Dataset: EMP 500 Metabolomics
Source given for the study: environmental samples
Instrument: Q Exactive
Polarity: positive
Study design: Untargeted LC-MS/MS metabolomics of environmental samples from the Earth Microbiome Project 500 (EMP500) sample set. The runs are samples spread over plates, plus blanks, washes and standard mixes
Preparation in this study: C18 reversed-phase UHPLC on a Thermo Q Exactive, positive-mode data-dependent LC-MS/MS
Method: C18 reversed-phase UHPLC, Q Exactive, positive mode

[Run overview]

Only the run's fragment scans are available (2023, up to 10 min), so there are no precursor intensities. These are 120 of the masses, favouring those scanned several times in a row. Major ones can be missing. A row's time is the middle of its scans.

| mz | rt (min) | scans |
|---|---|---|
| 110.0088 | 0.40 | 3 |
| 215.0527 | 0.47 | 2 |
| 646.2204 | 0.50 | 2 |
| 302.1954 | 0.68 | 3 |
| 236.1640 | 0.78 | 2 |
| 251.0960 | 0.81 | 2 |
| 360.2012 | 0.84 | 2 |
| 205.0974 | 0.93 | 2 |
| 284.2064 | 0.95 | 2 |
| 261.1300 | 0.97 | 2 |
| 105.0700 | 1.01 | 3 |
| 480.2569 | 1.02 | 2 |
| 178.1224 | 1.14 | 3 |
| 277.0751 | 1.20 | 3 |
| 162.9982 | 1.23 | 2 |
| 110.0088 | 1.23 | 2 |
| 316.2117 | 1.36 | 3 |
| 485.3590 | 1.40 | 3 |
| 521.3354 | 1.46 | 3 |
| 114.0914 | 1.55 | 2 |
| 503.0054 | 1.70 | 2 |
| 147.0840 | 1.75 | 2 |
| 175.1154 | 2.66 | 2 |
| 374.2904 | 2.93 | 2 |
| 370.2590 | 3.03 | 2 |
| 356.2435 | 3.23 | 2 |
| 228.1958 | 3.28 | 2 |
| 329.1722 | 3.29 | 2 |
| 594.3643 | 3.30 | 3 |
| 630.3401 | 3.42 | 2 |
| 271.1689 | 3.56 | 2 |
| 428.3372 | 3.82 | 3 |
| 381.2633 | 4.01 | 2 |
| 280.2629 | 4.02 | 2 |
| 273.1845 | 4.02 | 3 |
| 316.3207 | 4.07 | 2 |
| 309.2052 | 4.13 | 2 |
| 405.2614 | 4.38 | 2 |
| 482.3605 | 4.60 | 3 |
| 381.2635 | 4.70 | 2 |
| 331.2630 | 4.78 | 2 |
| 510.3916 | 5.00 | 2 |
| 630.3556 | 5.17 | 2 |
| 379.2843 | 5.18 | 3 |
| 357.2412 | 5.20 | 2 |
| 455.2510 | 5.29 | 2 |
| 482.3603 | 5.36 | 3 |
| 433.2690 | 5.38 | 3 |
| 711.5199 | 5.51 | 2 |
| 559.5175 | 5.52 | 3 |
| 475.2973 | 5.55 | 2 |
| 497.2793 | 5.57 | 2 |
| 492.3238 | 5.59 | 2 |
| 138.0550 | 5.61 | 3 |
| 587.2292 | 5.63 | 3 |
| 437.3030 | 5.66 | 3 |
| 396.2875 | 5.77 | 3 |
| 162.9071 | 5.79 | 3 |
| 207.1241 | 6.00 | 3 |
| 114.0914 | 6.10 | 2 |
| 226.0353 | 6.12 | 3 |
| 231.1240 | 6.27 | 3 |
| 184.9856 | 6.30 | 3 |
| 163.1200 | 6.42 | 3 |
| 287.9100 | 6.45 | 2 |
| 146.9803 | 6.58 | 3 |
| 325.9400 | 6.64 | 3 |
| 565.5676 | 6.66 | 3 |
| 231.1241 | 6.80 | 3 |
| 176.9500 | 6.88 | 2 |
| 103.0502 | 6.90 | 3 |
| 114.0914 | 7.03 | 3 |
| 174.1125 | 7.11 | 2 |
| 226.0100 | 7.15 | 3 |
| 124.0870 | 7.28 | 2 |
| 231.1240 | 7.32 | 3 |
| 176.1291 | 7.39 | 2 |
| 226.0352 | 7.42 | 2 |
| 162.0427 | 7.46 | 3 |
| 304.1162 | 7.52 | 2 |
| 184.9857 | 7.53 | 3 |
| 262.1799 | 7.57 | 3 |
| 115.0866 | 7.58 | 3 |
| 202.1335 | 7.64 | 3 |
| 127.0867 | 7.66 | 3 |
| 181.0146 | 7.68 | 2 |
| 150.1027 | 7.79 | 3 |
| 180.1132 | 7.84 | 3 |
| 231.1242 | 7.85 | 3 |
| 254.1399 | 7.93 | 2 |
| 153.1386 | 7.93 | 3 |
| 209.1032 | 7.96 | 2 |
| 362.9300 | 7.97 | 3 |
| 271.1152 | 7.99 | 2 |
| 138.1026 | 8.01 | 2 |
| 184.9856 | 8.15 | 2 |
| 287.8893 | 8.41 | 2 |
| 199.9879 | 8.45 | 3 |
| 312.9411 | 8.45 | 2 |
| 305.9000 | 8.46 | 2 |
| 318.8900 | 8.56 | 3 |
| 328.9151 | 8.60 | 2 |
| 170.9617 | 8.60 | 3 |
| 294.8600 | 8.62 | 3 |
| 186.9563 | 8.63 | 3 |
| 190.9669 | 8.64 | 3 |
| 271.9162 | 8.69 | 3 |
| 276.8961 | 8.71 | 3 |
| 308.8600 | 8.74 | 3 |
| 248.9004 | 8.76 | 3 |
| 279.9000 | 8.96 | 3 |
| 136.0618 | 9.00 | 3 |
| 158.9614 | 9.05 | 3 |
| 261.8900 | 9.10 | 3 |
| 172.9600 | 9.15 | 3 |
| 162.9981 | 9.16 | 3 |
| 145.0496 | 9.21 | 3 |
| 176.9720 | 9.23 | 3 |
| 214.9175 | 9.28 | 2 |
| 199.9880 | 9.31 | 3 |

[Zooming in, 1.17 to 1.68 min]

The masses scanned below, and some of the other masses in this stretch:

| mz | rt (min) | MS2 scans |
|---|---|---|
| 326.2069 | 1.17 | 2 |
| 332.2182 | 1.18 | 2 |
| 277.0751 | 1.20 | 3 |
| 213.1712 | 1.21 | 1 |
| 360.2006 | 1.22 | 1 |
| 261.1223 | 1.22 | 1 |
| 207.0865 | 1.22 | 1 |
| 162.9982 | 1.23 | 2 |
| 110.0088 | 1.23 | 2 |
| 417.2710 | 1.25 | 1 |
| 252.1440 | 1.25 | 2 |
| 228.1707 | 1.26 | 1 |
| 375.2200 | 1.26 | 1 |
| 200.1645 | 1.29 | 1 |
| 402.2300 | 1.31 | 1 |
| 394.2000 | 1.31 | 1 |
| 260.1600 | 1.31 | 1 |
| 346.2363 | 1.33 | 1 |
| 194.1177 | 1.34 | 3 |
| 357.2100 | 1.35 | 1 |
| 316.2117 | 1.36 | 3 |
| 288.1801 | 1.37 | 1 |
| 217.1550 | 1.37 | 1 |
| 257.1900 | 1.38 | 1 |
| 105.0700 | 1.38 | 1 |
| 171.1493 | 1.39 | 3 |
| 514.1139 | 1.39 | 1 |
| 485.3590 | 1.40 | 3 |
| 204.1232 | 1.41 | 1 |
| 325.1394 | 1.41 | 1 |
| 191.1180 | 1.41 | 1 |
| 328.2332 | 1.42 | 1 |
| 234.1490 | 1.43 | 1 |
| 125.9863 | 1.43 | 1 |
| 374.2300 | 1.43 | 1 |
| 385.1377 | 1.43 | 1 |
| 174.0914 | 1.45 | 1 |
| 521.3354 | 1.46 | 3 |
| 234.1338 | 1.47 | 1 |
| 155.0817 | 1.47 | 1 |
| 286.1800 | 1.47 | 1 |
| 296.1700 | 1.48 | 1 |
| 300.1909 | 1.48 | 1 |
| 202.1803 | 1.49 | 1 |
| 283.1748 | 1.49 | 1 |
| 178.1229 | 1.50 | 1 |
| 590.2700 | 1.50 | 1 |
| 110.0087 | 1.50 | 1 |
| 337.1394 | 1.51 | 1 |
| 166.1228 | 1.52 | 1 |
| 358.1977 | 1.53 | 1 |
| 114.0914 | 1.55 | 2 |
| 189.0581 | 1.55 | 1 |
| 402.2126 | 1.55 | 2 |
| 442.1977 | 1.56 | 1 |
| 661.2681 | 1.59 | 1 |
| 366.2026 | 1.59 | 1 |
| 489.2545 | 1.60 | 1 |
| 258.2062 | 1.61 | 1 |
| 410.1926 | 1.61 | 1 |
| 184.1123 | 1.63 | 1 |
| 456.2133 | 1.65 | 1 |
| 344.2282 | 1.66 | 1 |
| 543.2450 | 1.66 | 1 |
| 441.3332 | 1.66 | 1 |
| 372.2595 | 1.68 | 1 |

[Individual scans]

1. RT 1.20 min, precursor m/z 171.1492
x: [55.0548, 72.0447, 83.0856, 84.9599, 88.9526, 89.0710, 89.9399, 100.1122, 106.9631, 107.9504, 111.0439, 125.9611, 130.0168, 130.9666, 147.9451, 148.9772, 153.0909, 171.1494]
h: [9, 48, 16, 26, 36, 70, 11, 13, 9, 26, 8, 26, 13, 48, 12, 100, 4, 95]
Best ion formula, uncertain: C9H19N2O+. Much of the strong signal is not assigned to this ion.

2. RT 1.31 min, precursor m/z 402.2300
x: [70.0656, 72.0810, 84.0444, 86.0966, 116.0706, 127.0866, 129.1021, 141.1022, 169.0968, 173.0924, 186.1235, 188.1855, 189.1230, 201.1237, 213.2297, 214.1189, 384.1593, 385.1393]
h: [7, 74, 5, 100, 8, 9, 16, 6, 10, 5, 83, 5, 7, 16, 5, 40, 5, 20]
Small ions: 116.0706 C5H10NO2+, 86.0966 C5H12N+, 72.0810 C4H10N+, 70.0656 C4H8N+. Often a marker: 86.0966 (leucine or isoleucine immonium); isomers are possible.

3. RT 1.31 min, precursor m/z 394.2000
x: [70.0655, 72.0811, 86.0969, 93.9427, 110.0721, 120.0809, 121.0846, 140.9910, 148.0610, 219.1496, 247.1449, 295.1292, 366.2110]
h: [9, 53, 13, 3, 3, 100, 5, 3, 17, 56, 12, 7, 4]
Formula candidates: C16H32N3O6S+, score 0.17. Small ions: 120.0809 C8H10N+, 86.0969 C5H12N+, 72.0811 C4H10N+, 70.0655 C4H8N+. Often a marker: 120.0809 (phenylalanine immonium); isomers are possible.

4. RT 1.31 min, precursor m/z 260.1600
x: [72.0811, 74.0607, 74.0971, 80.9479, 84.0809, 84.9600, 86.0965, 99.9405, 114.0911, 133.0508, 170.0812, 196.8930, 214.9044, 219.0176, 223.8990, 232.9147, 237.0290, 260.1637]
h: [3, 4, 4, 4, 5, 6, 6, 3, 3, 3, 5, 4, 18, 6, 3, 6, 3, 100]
Small ions: 86.0965 C5H12N+, 84.0809 C5H10N+, 74.0971 C4H12N+, 74.0607 C3H8NO+, 72.0811 C4H10N+. Often a marker: 86.0965 (leucine or isoleucine immonium), 84.0809 (lysine or pipecolate immonium); isomers are possible.

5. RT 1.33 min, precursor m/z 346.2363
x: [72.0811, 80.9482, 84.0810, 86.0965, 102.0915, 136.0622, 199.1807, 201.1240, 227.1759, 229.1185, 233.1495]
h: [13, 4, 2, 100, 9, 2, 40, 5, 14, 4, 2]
Small ions: 102.0915 C5H12NO+, 86.0965 C5H12N+, 72.0811 C4H10N+. Often a marker: 86.0965 (leucine or isoleucine immonium); isomers are possible.

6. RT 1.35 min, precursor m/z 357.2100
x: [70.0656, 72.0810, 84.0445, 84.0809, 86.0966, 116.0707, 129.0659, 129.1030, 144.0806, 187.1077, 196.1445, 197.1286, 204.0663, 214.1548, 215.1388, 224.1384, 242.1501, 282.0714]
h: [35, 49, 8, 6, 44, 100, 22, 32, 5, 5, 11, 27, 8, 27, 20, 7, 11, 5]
Small ions: 144.0806 C10H10N+, 129.1030 C6H13N2O+, 129.0659 C5H9N2O2+, 116.0707 C5H10NO2+, 86.0966 C5H12N+, 84.0809 C5H10N+, 84.0445 C4H6NO+, 72.0810 C4H10N+, 70.0656 C4H8N+. Often a marker: 86.0966 (leucine or isoleucine immonium), 70.0656 (proline immonium); isomers are possible.

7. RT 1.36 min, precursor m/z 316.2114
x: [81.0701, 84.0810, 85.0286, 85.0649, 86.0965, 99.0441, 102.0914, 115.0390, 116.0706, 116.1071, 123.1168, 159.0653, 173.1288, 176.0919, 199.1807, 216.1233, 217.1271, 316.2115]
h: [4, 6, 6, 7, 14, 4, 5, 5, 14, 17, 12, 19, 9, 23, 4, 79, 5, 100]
Tentatively COC(=O)CCC(=O)OCCN1C(C)(C)CC(O)CC1(C)C (C16H29NO5, [M+H]+).
Candidates for C16H29NO5 [M+H]+, with the chance of each:
  COC(=O)CCC(=O)OCCN1C(C)(C)CC(O)CC1(C)C, p=0.66
  C=C(CC(=O)OC)OOCCN1C(C)(C)CC(O)CC1(C)C, p=0.07
  COC(=O)CCC(=O)OCCN1C(C)(C)CCC(O)C1(C)C, p=0.03
  other, p=0.24
Peak formulas, by exact mass:
  316.2115 C16H30NO5+ (precursor)
  216.1233 C10H18NO4+
  176.0919 C7H14NO4+
  159.0653 C7H11O4+
  123.1168 C9H15+
  116.1071 C6H14NO+
  116.0706 C5H10NO2+
  115.0390 C5H7O3+
  102.0914 C5H12NO+
  99.0441 C5H7O2+
  86.0965 C5H12N+
  85.0649 C5H9O+
  85.0286 C4H5O2+
  84.0810 C5H10N+
  81.0701 C6H9+

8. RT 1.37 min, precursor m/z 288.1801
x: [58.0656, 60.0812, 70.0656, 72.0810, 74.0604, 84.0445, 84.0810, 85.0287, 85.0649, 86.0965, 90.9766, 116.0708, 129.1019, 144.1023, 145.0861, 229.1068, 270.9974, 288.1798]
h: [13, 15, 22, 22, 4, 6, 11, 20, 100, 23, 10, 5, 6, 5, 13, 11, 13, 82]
Best ion formula, uncertain: C14H26NO5+. This scan alone may not settle the call.
Peak formulas, by exact mass:
  288.1798 C14H26NO5+ (precursor)
  229.1068 C11H17O5+
  145.0861 C7H13O3+
  144.1023 C7H14NO2+
  116.0708 C5H10NO2+
  86.0965 C5H12N+
  85.0649 C5H9O+
  85.0287 C4H5O2+
  84.0810 C5H10N+
  84.0445 C4H6NO+
  74.0604 C3H8NO+
  72.0810 C4H10N+
  70.0656 C4H8N+
  60.0812 C3H10N+
  58.0656 C3H8N+

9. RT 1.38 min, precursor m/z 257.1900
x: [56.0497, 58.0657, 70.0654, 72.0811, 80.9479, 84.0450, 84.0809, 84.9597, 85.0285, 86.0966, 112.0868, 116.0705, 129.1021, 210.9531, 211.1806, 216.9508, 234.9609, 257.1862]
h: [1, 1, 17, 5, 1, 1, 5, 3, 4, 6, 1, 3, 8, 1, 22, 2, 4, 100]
Unknown.

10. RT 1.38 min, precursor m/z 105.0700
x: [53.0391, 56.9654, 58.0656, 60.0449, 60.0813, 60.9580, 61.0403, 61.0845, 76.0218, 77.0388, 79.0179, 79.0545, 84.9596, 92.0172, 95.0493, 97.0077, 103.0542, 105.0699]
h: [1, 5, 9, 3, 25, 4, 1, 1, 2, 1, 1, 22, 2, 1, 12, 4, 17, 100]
The ion is C8H9+. This scan alone may not settle the call.

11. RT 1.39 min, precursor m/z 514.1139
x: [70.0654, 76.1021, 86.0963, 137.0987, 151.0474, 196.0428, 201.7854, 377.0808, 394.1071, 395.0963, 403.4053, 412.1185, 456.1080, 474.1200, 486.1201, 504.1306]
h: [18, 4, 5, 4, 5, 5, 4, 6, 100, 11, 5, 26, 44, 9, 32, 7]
Formula candidates: C23H25NNaO9S+, score 0.53. The first would be C23H25NO9S as [M+Na]+. If C23H25NNaO9S+: assigned ions: 486.1201 C22H25NNaO8S+, 456.1080 C21H23NNaO7S+, 412.1185 C20H23NNaO5S+, 395.0963 C22H19O5S+, 394.1071 C20H21NNaO4S+, 377.0808 C20H18NaO4S+, 196.0428 C9H10NO2S+, 86.0963 C5H12N+, 70.0654 C4H8N+. Precursor loses CO to 486.1201.

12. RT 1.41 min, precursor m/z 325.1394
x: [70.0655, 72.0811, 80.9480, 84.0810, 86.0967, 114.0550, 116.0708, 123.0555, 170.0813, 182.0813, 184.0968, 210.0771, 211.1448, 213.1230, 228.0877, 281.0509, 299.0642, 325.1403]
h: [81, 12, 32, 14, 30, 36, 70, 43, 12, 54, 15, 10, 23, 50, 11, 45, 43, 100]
Small ions: 123.0555 C6H7N2O+, 116.0708 C5H10NO2+, 114.0550 C5H8NO2+, 86.0967 C5H12N+, 84.0810 C5H10N+, 72.0811 C4H10N+, 70.0655 C4H8N+. Often a marker: 86.0967 (leucine or isoleucine immonium), 84.0810 (lysine or pipecolate immonium), 70.0655 (proline immonium); isomers are possible.

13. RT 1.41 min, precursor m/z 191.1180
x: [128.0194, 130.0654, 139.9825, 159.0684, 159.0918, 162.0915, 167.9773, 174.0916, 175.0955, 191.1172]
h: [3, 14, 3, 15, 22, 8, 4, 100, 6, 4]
C11H15N2O+; most likely C11H14N2O as [M+H]+. No structure assigned. Class: Indoles and derivatives.
Peak formulas, by exact mass:
  191.1172 C11H15N2O+ (precursor)
  174.0916 C11H12NO+
  162.0915 C10H12NO+
  159.0918 C10H11N2+
  159.0684 C10H9NO+•
  130.0654 C9H8N+

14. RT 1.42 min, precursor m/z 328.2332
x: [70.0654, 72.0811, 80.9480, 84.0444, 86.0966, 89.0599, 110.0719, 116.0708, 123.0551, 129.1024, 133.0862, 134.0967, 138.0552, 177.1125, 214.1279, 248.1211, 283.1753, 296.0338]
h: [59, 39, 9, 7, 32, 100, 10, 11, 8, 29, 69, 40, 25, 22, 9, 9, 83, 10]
Best ion formula, uncertain: C14H34NO7+. Class: Organooxygen compounds. This scan alone may not settle the call.
Peak formulas, by exact mass:
  283.1753 C12H27O7+
  177.1125 C8H17O4+
  133.0862 C6H13O3+
  89.0599 C4H9O2+

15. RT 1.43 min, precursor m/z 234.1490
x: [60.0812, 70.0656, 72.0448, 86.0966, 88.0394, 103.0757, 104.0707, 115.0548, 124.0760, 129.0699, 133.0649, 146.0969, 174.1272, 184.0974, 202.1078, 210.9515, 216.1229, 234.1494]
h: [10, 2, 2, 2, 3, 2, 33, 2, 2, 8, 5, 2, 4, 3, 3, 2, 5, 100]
The ion is C14H20NO2+.
Peak formulas, by exact mass:
  234.1494 C14H20NO2+ (precursor)
  174.1272 C12H16N+
  146.0969 C10H12N+
  133.0649 C9H9O+
  129.0699 C10H9+
  124.0760 C7H10NO+
  115.0548 C9H7+
  104.0707 C4H10NO2+
  103.0757 C5H11O2+
  88.0394 C3H6NO2+
  86.0966 C5H12N+
  72.0448 C3H6NO+
  70.0656 C4H8N+
  60.0812 C3H10N+

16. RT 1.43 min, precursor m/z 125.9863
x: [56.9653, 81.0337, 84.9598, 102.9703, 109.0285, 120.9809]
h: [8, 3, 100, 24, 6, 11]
Probably not a sample metabolite as such: calcium adduct ion, CaC3H4NO2+.

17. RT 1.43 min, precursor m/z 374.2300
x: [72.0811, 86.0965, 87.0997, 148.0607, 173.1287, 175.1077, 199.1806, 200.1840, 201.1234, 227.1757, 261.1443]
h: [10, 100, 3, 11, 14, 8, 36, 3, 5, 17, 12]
[M+H]+ of C17H31N3O6; a weak lead is Ile-Ile-Glu, CCC(C)C(N)C(=O)NC(C(=O)NC(CCC(=O)O)C(=O)O)C(C)CC or something close to it.
Candidates for C17H31N3O6 [M+H]+, with the chance of each:
  Ile-Ile-Glu, CCC(C)C(N)C(=O)NC(C(=O)NC(CCC(=O)O)C(=O)O)C(C)CC, p=0.16
  Leu-Leu-Glu, CC(C)CC(N)C(=O)NC(CC(C)C)C(=O)NC(CCC(=O)O)C(=O)O, p=0.10
  Ile-Leu-Glu, CCC(C)C(N)C(=O)NC(CC(C)C)C(=O)NC(CCC(=O)O)C(=O)O, p=0.07
  Leu-Ile-Glu, CCC(C)C(NC(=O)C(N)CC(C)C)C(=O)NC(CCC(=O)O)C(=O)O, p=0.05
  other, p=0.62
Peak formulas, by exact mass:
  261.1443 C11H21N2O5+
  227.1757 C12H23N2O2+
  201.1234 C9H17N2O3+
  199.1806 C11H23N2O+
  175.1077 C7H15N2O3+
  173.1287 C8H17N2O2+
  148.0607 C5H10NO4+
  86.0965 C5H12N+
  72.0811 C4H10N+

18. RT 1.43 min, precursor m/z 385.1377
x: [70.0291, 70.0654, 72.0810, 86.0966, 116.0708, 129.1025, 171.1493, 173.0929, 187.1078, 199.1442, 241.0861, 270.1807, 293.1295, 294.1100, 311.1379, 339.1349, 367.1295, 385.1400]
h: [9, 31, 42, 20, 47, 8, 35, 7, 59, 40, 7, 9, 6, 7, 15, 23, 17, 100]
Formula candidates: C20H21N2O6+, score 0.61. The first would be C20H20N2O6 as [M+H]+. If C20H21N2O6+: fragment formulas: 367.1295 C20H19N2O5+, 339.1349 C19H19N2O4+, 311.1379 C18H19N2O3+, 293.1295 C18H17N2O2+, 241.0861 C15H13O3+, 187.1078 C8H15N2O3+, 173.0929 C7H13N2O3+, 129.1025 C6H13N2O+, 116.0708 C5H10NO2+, 86.0966 C5H12N+, 72.0810 C4H10N+, 70.0654 C4H8N+, 70.0291 C3H4NO+. Precursor loses C2H2O3 to 311.1379.

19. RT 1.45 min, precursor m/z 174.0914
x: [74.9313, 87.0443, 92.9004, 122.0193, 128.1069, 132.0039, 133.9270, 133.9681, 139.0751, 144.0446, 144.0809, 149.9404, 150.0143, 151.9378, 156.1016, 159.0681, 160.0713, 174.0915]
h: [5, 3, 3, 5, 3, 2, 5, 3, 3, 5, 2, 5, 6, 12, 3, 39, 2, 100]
Appears at about the same time as scan 13, and together they fit one molecule, C11H14N2O, as [M+H]+ there and [M+H-NH3]+ here. The ion is then C11H12NO+.
Candidates, with the chance of each:
  4-Amino-2-methyl-1-naphthol, Cc1cc(N)c2ccccc2c1O as [M+H]+, p=0.19
  8-Methoxy-2-methylquinoline, COc1cccc2ccc(C)nc12 as [M+H]+, p=0.10
  Echinorine, COc1cc[n+](C)c2ccccc12 as [M]+, p=0.06
  other, p=0.65
Peak formulas, by exact mass:
  174.0915 C11H12NO+ (precursor)
  159.0681 C10H9NO+•
  144.0809 C10H10N+
  144.0446 C9H6NO+

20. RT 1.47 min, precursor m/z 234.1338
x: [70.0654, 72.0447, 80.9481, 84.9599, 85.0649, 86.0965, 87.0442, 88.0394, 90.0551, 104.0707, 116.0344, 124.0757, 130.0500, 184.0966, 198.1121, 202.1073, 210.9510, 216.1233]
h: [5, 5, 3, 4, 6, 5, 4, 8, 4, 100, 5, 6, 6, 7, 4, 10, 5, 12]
Tentatively Methyl pantothenate, COC(=O)CCNC(=O)C(O)C(C)(C)CO (C10H19NO5, [M+H]+). Class: Carboxylic acids and derivatives.
Candidates for C10H19NO5 [M+H]+, with the chance of each:
  Methyl pantothenate, COC(=O)CCNC(=O)C(O)C(C)(C)CO, p=0.64
  other, p=0.36
Peak formulas, by exact mass:
  216.1233 C10H18NO4+
  202.1073 C9H16NO4+
  184.0966 C9H14NO3+
  130.0500 C5H8NO3+
  124.0757 C7H10NO+
  116.0344 C4H6NO3+
  104.0707 C4H10NO2+
  88.0394 C3H6NO2+
  86.0965 C5H12N+
  85.0649 C5H9O+
  72.0447 C3H6NO+
  70.0654 C4H8N+

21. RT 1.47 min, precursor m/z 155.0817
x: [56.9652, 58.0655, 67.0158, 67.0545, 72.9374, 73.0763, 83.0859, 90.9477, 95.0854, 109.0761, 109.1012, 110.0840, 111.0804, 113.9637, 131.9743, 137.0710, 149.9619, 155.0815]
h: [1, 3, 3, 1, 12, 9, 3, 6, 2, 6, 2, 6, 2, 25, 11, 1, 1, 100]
Likely inorganic or metal-containing ion.

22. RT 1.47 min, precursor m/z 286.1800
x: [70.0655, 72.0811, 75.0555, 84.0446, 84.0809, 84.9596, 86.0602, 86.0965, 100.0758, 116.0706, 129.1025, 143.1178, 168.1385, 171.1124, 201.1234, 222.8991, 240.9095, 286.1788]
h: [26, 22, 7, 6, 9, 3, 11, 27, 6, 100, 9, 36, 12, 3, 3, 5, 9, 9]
Best ion formula, uncertain: C18H24NO2+. This spectrum alone may not be enough to confirm it.
Peak formulas, by exact mass:
  286.1788 C18H24NO2+ (precursor)
  168.1385 C10H18NO+
  116.0706 C5H10NO2+
  100.0758 C5H10NO+
  86.0965 C5H12N+
  86.0602 C4H8NO+
  84.0809 C5H10N+
  84.0446 C4H6NO+
  72.0811 C4H10N+
  70.0655 C4H8N+

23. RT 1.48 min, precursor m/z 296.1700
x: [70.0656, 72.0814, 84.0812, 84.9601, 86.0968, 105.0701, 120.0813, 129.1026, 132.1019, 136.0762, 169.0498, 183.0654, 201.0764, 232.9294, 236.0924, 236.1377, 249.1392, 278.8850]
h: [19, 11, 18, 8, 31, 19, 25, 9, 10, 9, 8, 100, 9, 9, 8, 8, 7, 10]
Small ions: 136.0762 C8H10NO+, 129.1026 C6H13N2O+, 120.0813 C8H10N+, 105.0701 C8H9+, 86.0968 C5H12N+, 84.0812 C5H10N+, 72.0814 C4H10N+, 70.0656 C4H8N+. Often a marker: 120.0813 (phenylalanine immonium), 86.0968 (leucine or isoleucine immonium), 84.0812 (lysine or pipecolate immonium); isomers are possible.

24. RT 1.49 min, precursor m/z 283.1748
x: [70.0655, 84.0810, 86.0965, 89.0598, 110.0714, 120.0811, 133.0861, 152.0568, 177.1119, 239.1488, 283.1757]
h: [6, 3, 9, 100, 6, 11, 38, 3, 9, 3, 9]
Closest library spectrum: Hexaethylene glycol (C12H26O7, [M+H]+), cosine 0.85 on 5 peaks; too weak to name it. Formula candidates: C12H27O7+, score 0.59; C13H23N4O3+, score 0.08. The first would be C12H26O7 as [M+H]+. If C12H27O7+: fragments: 177.1119 C8H17O4+, 133.0861 C6H13O3+, 89.0598 C4H9O2+.

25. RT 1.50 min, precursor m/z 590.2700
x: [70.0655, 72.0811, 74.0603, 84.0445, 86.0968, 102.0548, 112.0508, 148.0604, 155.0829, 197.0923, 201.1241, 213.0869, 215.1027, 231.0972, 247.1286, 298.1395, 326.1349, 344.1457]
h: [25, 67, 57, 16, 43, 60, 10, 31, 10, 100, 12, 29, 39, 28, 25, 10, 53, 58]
Formula candidates: C29H40N3O10+, score 0.09. Small ions: 102.0548 C4H8NO2+, 86.0968 C5H12N+, 84.0445 C4H6NO+, 74.0603 C3H8NO+, 72.0811 C4H10N+, 70.0655 C4H8N+. Often a marker: 86.0968 (leucine or isoleucine immonium), 84.0445 (glutamate or glutamine fragment), 70.0655 (proline immonium); isomers are possible.

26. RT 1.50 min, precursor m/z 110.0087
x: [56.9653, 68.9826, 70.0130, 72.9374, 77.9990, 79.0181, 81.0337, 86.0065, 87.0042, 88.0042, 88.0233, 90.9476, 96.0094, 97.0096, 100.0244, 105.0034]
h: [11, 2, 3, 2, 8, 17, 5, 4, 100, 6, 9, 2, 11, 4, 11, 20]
Probably not a sample metabolite as such: magnesium adduct ion, MgC3H4NO2+.

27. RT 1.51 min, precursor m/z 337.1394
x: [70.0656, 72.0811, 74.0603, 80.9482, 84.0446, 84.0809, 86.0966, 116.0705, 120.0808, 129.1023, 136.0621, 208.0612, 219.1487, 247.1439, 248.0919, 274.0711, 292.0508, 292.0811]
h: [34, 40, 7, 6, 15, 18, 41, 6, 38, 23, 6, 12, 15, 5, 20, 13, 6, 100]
C16H21N2O6+; most likely C16H20N2O6 as [M+H]+. No structure assigned. This scan alone may not settle the call.
Peak formulas, by exact mass:
  292.0811 C14H14NO6+
  274.0711 C14H12NO5+
  248.0919 C13H14NO4+
  247.1439 C14H19N2O2+
  219.1487 C13H19N2O+
  208.0612 C10H10NO4+
  129.1023 C6H13N2O+
  120.0808 C8H10N+
  116.0705 C5H10NO2+
  86.0966 C5H12N+
  84.0809 C5H10N+
  84.0446 C4H6NO+
  74.0603 C3H8NO+
  72.0811 C4H10N+
  70.0656 C4H8N+

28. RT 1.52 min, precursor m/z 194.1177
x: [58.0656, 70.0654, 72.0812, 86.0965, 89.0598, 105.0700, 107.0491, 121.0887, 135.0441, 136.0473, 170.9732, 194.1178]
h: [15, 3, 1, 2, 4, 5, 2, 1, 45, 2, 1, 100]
C11H16NO2+; most likely C11H16NO2 as [M]+. No structure assigned.
Candidates for C11H16NO2 [M]+, with the chance of each:
  (4-carboxyphenyl)methyl-trimethylazanium, C[N+](C)(C)Cc1ccc(C(=O)O)cc1, p=0.57
  (3-carboxyphenyl)methyl-trimethylazanium, C[N+](C)(C)Cc1cccc(C(=O)O)c1, p=0.06
  other, p=0.37
Peak formulas, by exact mass:
  194.1178 C11H16NO2+ (precursor)
  135.0441 C8H7O2+
  105.0700 C8H9+
  86.0965 C5H12N+
  70.0654 C4H8N+
  58.0656 C3H8N+

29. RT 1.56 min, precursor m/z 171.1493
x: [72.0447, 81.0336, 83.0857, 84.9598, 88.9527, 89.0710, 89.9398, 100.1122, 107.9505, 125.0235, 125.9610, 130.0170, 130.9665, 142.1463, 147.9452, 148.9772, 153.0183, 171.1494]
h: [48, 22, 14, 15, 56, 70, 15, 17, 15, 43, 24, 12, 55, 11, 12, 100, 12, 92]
Best ion formula, uncertain: C9H19N2O+. Much of the strong signal is not assigned to this ion.

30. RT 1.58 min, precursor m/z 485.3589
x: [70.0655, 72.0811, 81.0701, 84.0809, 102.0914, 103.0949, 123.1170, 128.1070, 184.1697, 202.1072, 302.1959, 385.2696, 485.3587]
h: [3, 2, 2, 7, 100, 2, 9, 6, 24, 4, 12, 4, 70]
Likely CC1(C)CC(OC(=O)CCC(=O)OC2CC(C)(C)N(CCO)C(C)(C)C2)CC(C)(C)N1CCO (C26H48N2O6, [M+H]+). Class: Piperidines.
Candidates for C26H48N2O6 [M+H]+, with the chance of each:
  CC1(C)CC(OC(=O)CCC(=O)OC2CC(C)(C)N(CCO)C(C)(C)C2)CC(C)(C)N1CCO, p=0.72
  CCON1C(C)(C)CC(OC(=O)CCC(=O)OC2CC(C)(C)N(OCC)C(C)(C)C2)CC1(C)C, p=0.04
  other, p=0.24
Peak formulas, by exact mass:
  485.3587 C26H49N2O6+ (precursor)
  385.2696 C20H37N2O5+
  302.1959 C15H28NO5+ (*OC(=O)CCC(=O)OC1CC(C)(C)N(CCO)C(C)(C)C1)
  202.1072 C9H16NO4+
  184.1697 C11H22NO+ (*C1CC(C)(C)N(CCO)C(C)(C)C1)
  128.1070 C7H14NO+
  123.1170 C9H15+
  102.0914 C5H12NO+
  84.0809 C5H10N+ tetrahydropyridinium (piperidine type)

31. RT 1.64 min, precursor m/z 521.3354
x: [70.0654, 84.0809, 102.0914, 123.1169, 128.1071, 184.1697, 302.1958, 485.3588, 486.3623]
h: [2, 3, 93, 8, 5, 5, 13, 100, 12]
Precursor loses HCl to 485.3588. Small ions: 128.1071 C7H14NO+, 123.1169 C9H15+, 102.0914 C5H12NO+.

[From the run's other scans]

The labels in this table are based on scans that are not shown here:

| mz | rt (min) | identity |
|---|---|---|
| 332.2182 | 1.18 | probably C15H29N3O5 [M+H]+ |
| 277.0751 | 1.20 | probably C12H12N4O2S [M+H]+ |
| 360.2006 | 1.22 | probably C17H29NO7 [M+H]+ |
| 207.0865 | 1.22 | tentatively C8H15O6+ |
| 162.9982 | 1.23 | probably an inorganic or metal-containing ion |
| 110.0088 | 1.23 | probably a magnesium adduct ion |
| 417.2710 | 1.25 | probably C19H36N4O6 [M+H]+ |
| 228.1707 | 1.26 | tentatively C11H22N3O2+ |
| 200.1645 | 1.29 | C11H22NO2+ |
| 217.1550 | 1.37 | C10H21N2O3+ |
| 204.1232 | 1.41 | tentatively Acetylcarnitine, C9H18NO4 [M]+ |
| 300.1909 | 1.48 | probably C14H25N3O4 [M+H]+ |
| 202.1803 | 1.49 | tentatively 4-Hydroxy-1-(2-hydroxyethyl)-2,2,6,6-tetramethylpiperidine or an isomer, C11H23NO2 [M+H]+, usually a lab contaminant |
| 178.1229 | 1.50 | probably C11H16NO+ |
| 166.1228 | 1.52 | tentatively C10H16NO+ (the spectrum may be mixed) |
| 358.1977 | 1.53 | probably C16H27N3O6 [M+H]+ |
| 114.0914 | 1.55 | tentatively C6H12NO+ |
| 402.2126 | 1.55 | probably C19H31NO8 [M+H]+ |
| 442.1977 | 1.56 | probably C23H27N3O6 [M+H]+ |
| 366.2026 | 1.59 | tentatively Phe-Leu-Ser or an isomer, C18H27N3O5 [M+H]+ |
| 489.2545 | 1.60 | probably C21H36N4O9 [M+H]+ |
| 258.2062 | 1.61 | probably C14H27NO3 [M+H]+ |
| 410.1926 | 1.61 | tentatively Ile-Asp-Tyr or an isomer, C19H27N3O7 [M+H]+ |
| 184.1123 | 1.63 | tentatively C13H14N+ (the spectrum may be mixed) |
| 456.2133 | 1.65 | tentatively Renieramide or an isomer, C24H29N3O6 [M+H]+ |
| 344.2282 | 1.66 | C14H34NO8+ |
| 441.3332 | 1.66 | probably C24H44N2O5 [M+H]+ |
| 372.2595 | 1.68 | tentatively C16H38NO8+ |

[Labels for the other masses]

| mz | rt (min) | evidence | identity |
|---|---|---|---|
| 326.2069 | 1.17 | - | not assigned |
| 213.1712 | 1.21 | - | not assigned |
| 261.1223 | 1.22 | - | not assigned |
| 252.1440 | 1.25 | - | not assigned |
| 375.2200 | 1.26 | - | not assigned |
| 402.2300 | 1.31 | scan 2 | not assigned |
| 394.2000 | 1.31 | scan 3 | not assigned |
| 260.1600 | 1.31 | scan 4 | not assigned |
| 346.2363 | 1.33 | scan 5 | not assigned |
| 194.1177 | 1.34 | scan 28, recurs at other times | probably C11H16NO2 [M]+ (perhaps background, or a peak's tail) |
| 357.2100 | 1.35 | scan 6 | not assigned |
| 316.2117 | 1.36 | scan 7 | tentatively COC(=O)CCC(=O)OCCN1C(C)(C)CC(O)CC1(C)C, C16H29NO5 [M+H]+, usually a lab contaminant |
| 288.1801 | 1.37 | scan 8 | tentatively C14H26NO5+ |
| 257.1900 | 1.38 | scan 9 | not assigned |
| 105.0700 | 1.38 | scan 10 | probably C8H9+ |
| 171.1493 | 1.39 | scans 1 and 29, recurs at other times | tentatively C9H19N2O+ (the spectrum may be mixed) (perhaps background, or a peak's tail) |
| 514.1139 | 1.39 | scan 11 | not assigned |
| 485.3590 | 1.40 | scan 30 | likely CC1(C)CC(OC(=O)CCC(=O)OC2CC(C)(C)N(CCO)C(C)(C)C2)CC(C)(C)N1CCO, C26H48N2O6 [M+H]+, usually a lab contaminant |
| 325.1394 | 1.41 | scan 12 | not assigned |
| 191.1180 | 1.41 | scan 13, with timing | probably [M+NH4]+ of the molecule that gives 174.0914 (C11H11NO) |
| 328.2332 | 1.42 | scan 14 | tentatively C14H34NO7+ |
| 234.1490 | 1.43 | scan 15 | C14H20NO2+ |
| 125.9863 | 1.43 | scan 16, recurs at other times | probably a calcium adduct ion (perhaps background, or a peak's tail) |
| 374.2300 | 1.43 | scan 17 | tentatively Ile-Ile-Glu or an isomer, C17H31N3O6 [M+H]+ |
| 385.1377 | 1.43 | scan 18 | not assigned |
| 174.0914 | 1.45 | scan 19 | probably C11H11NO [M+H]+ |
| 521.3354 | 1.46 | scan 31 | not assigned |
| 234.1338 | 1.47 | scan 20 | tentatively Methyl pantothenate, C10H19NO5 [M+H]+ |
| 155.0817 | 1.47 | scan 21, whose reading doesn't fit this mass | not assigned |
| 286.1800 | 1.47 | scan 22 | tentatively C18H24NO2+ |
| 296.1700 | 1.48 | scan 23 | not assigned |
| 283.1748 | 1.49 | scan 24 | not assigned |
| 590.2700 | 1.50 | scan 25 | not assigned |
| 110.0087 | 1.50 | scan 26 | probably a magnesium adduct ion |
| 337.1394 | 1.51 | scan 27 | probably C16H20N2O6 [M+H]+ |
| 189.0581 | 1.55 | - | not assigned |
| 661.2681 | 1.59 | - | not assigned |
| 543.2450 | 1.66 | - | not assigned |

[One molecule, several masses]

- At 1.45 min, 2 masses probably come from one molecule, C11H11NO: 174.0914 [M+H]+ and 191.1180 [M+NH4]+.